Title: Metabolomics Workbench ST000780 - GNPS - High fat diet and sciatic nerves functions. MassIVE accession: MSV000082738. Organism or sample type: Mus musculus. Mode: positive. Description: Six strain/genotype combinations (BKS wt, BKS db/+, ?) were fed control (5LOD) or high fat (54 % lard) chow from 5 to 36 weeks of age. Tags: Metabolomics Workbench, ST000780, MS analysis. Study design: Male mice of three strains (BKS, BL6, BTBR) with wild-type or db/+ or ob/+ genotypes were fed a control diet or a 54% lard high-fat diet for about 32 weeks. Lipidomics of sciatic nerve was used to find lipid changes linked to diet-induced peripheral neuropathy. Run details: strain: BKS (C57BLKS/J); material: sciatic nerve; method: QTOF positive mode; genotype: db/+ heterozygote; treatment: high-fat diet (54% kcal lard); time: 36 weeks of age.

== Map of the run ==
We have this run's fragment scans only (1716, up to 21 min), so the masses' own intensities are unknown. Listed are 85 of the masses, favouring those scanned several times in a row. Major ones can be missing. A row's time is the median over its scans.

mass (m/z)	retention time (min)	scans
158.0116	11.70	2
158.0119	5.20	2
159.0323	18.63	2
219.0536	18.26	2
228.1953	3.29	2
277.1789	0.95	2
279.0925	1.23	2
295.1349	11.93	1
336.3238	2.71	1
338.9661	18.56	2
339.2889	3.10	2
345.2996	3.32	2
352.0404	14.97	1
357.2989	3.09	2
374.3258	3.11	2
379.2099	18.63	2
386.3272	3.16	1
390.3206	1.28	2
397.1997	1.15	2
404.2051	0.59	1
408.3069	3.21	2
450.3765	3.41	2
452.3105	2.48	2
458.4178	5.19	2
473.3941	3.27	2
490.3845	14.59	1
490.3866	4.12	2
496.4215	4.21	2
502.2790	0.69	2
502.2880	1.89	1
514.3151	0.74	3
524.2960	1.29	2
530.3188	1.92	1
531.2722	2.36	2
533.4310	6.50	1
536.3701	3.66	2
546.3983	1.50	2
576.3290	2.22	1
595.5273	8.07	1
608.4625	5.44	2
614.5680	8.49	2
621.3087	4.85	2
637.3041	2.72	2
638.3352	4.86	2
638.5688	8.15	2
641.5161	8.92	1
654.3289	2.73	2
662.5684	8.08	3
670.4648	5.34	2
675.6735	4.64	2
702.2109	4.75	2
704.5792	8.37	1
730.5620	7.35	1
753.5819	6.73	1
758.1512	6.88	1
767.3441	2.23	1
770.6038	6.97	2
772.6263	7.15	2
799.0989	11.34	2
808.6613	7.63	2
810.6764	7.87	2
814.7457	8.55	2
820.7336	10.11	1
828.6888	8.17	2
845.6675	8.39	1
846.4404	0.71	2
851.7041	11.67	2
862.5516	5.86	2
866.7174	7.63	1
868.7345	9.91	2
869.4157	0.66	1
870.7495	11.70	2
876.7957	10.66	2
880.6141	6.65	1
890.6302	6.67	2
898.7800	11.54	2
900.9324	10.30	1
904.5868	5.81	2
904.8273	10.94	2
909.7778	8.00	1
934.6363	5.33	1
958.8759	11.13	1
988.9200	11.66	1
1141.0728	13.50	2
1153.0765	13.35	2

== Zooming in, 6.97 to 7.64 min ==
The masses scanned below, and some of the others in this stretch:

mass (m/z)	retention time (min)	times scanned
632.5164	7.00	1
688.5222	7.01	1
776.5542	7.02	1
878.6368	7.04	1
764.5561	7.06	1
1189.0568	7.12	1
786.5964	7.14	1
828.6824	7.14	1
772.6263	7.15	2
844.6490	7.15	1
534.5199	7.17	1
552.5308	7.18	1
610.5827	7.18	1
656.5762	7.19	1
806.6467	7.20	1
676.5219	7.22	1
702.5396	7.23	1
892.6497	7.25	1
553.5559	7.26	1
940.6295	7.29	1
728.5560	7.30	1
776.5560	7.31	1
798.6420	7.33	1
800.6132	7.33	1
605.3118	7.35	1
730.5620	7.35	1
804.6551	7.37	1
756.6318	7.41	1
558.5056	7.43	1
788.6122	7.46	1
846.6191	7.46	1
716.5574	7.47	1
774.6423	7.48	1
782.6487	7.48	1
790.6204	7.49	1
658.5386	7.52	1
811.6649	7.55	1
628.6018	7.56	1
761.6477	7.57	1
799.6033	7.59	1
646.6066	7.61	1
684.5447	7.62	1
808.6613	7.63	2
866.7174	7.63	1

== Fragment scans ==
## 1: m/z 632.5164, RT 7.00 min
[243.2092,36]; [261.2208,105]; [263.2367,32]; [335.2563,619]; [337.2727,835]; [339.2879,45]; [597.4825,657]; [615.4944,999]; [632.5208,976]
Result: Composition C39H70NO5+; not identified further.

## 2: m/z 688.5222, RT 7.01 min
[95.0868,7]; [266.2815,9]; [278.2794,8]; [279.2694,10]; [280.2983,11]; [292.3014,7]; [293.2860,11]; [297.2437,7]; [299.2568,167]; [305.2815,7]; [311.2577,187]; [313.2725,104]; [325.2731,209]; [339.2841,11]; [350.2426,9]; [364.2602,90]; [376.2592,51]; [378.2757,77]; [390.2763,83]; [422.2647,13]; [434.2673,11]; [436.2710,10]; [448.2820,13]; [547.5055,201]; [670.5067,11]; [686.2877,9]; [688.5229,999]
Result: Likely formula C38H74NO7P ([M+H]+, ion C38H75NO7P+). (p = 1.00). Class: Glycerophospholipids.
Peaks: 688.5229 C38H75NO7P+ precursor; 547.5055 C36H67O3+ (loss of C2H8NO4P); 448.2820 C22H43NO6P+; 434.2673 C21H41NO6P+; 422.2647 C20H41NO6P+; 390.2763 C20H41NO4P+; 378.2757 C19H41NO4P+; 376.2592 C19H39NO4P+; 364.2602 C18H39NO4P+; 325.2731 C20H37O3+; 313.2725 C19H37O3+; 311.2577 C19H35O3+; 299.2568 C18H35O3+; 293.2860 C20H37O+; 280.2983 C19H38N+; 279.2694 C19H35O+

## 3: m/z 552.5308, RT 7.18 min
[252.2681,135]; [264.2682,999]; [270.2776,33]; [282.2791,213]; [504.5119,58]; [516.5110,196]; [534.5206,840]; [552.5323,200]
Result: Lipid: Cer 18:1;O2/17:0 (C35H69NO3, [M+H]+). Double-bond positions are not determined.
Peaks: 552.5323 C35H70NO3+ precursor; 516.5110 C35H66NO+ (loss of 2 H2O); 504.5119 C34H66NO+ (loss of CH4O2); 282.2791 C18H36NO+; 264.2682 C18H34N+; 252.2681 C17H34N+

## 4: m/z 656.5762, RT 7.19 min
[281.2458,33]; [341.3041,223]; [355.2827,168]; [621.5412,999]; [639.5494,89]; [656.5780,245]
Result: Mass differences fit H2O + NH3 to 621.5412.

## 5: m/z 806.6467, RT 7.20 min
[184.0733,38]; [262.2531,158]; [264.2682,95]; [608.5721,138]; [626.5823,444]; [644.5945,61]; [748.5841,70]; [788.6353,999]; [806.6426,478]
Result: Likely formula C48H87NO8 ([M+H]+, ion C48H88NO8+). (p = 0.99). Class: Sphingolipids.
Peaks: 806.6426 C48H88NO8+ precursor; 788.6353 C48H86NO7+ (loss of H2O); 264.2682 C18H34N+; 262.2531 C18H32N+

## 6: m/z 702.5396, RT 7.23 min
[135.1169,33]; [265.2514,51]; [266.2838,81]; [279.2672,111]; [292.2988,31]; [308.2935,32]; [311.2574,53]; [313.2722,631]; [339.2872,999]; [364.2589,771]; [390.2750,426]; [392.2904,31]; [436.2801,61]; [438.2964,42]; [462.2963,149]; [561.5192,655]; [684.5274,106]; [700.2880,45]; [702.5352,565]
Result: Tentative formulas, best first: C41H72N3O6+ 0.17.

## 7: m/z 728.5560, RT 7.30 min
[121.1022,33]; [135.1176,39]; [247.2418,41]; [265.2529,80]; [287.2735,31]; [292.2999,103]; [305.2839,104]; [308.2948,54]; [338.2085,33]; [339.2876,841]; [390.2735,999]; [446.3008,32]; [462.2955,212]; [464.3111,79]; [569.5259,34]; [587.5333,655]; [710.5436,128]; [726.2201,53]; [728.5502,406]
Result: Composition C41H79NO7P+; not identified further. (p = 1.00). Class: Glycerophospholipids.
Peaks: 464.3111 C23H47NO6P+; 462.2955 C23H45NO6P+; 339.2876 C21H39O3+; 308.2948 C20H38NO+; 305.2839 C21H37O+; 292.2999 C20H38N+; 265.2529 C18H33O+; 247.2418 C18H31+

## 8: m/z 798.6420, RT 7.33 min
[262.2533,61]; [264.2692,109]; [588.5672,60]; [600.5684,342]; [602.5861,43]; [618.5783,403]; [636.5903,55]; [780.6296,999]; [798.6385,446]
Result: Composition C46H88NO9+; not identified further.

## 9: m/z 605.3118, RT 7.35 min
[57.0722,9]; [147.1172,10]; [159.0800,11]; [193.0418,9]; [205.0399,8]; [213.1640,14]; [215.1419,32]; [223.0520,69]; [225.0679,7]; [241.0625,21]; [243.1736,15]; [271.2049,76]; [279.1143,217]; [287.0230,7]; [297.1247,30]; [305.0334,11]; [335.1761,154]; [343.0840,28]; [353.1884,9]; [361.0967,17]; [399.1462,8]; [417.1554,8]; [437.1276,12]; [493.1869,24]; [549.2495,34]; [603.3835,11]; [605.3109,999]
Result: Formula C33H50O6P2, ion [M+H]+. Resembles Bis (2,4-di-tert-butylphenyl) pentaerythritol diphosphite (CC(C)(C)c1ccc(OP2OCC3(CO2)COP(Oc2ccc(C(C)(C)C)cc2C(C)(C)C)OC3)c(C(C)(C)C)c1) but not peak for peak; possibly an isomer.
Peaks: 605.3109 C33H51O6P2+ precursor; 271.2049 C19H27O+; 243.1736 C17H23O+; 223.0520 C11H12O3P+; 215.1419 C15H19O+; 213.1640 C16H21+; 159.0800 C11H11O+

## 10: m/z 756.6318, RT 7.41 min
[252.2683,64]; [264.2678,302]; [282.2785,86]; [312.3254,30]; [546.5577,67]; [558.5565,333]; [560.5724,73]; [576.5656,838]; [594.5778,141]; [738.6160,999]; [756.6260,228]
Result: HexCer 18:1;O2/20:0, C44H85NO8, [M+H]+; hexosylceramide by its class-specific fragments.
Peaks: 594.5778 C42H74O+•; 576.5656 C42H72+•; 546.5577 C37H72NO+; 282.2785 C18H36NO+; 264.2678 C18H34N+; 252.2683 C17H34N+

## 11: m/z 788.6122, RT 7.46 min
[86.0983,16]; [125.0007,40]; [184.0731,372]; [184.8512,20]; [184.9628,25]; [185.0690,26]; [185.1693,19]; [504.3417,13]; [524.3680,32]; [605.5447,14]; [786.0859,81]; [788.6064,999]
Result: PC 36:1, C44H86NO8P, [M+H]+; phosphatidylcholine by its class-specific fragments.
Peaks: 524.3680 C26H55NO7P+; 184.0731 C5H15NO4P+; 125.0007 C2H6O4P+

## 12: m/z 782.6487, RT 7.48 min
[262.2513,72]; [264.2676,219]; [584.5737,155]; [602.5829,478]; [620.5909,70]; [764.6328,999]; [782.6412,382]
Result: Composition C46H88NO8+; not identified further.

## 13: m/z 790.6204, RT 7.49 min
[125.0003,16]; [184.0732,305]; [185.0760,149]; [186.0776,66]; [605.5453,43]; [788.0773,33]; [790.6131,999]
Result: A weak lead: PC 36:1, C44H86NO8P, [M+H]+. What was isolated is the M+2 isotope of that ion. (p = 0.64)

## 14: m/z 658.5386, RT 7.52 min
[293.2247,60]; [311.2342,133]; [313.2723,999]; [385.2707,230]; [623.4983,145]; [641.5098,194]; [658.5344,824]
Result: diacylglycerol; DG 16:0_22:6; C41H68O5; [M+NH4]+.
Peaks: 658.5344 C41H72NO5+ precursor; 313.2723 C19H37O3+; 293.2247 C22H29+

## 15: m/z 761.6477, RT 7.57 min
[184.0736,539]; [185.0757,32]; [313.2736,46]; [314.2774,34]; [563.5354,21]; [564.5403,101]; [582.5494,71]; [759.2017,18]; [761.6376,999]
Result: Lipid: SM 38:0;O2 (C43H89N2O6P, [M+H]+).
Peaks: 313.2736 C19H37O3+; 184.0736 C5H15NO4P+

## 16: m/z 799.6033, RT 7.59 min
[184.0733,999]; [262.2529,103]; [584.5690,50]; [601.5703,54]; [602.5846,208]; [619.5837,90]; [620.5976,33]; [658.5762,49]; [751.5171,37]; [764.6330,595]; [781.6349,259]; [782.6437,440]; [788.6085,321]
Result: Comes out with scan 15, and together they fit one molecule, C43H89N2O6P, as [M+H]+ there and [M+K]+ here. The ion is then C43H89KN2O6P+.

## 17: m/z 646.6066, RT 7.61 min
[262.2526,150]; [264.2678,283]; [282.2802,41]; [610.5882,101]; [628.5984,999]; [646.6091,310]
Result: Ion formula probably C42H80NO3+. This scan alone may not settle the call.

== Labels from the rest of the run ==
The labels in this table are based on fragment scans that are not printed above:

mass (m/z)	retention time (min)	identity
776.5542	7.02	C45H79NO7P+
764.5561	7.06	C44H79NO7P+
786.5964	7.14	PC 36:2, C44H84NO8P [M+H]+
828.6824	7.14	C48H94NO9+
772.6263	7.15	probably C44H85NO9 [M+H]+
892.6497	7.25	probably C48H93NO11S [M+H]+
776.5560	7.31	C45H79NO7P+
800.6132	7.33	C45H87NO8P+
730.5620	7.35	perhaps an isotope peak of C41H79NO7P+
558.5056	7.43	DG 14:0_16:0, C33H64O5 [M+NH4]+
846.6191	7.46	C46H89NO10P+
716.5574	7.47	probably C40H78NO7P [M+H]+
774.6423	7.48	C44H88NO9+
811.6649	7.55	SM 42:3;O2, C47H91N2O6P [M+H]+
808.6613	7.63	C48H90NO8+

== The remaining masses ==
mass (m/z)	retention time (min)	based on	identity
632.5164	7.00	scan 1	probably C39H70NO5+
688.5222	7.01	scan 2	probably C38H74NO7P [M+H]+
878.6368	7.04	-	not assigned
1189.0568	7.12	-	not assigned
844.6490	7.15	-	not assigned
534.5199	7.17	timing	probably [M+H-H2O]+ of the molecule that gives 552.5308 (Cer 18:1;O2/17:0)
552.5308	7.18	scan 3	Cer 18:1;O2/17:0, C35H69NO3 [M+H]+
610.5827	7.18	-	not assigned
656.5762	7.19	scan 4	not assigned
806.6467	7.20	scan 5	probably C48H87NO8 [M+H]+
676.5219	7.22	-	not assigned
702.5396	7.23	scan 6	not assigned
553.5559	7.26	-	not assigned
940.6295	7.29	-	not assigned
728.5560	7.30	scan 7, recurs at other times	C41H79NO7P+ (perhaps background, or a peak's tail)
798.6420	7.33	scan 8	probably C46H88NO9+
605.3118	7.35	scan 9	tentatively Bis (2,4-di-tert-butylphenyl) pentaerythritol diphosphite or an isomer, C33H50O6P2 [M+H]+, usually a lab contaminant
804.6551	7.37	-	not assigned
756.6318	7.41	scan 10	HexCer 18:1;O2/20:0, C44H85NO8 [M+H]+
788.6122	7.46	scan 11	PC 36:1, C44H86NO8P [M+H]+
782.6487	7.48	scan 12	probably C46H88NO8+
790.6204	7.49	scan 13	perhaps an isotope peak of C44H87NO8P+
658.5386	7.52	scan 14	DG 16:0_22:6, C41H68O5 [M+NH4]+
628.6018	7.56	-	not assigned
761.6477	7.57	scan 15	SM 38:0;O2, C43H89N2O6P [M+H]+
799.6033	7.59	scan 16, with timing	probably [M+K]+ of the molecule that gives 761.6477 (SM 38:0;O2)
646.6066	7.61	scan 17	tentatively C42H80NO3+
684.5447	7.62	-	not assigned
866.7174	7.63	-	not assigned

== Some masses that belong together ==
- At 7.18 min, 2 masses probably come from one molecule, Cer 18:1;O2/17:0 (C35H69NO3): 552.5308 [M+H]+ and 534.5199 [M+H-H2O]+.
- At 7.57 min, 2 masses probably come from one molecule, SM 38:0;O2 (C43H89N2O6P): 761.6477 [M+H]+ and 799.6033 [M+K]+.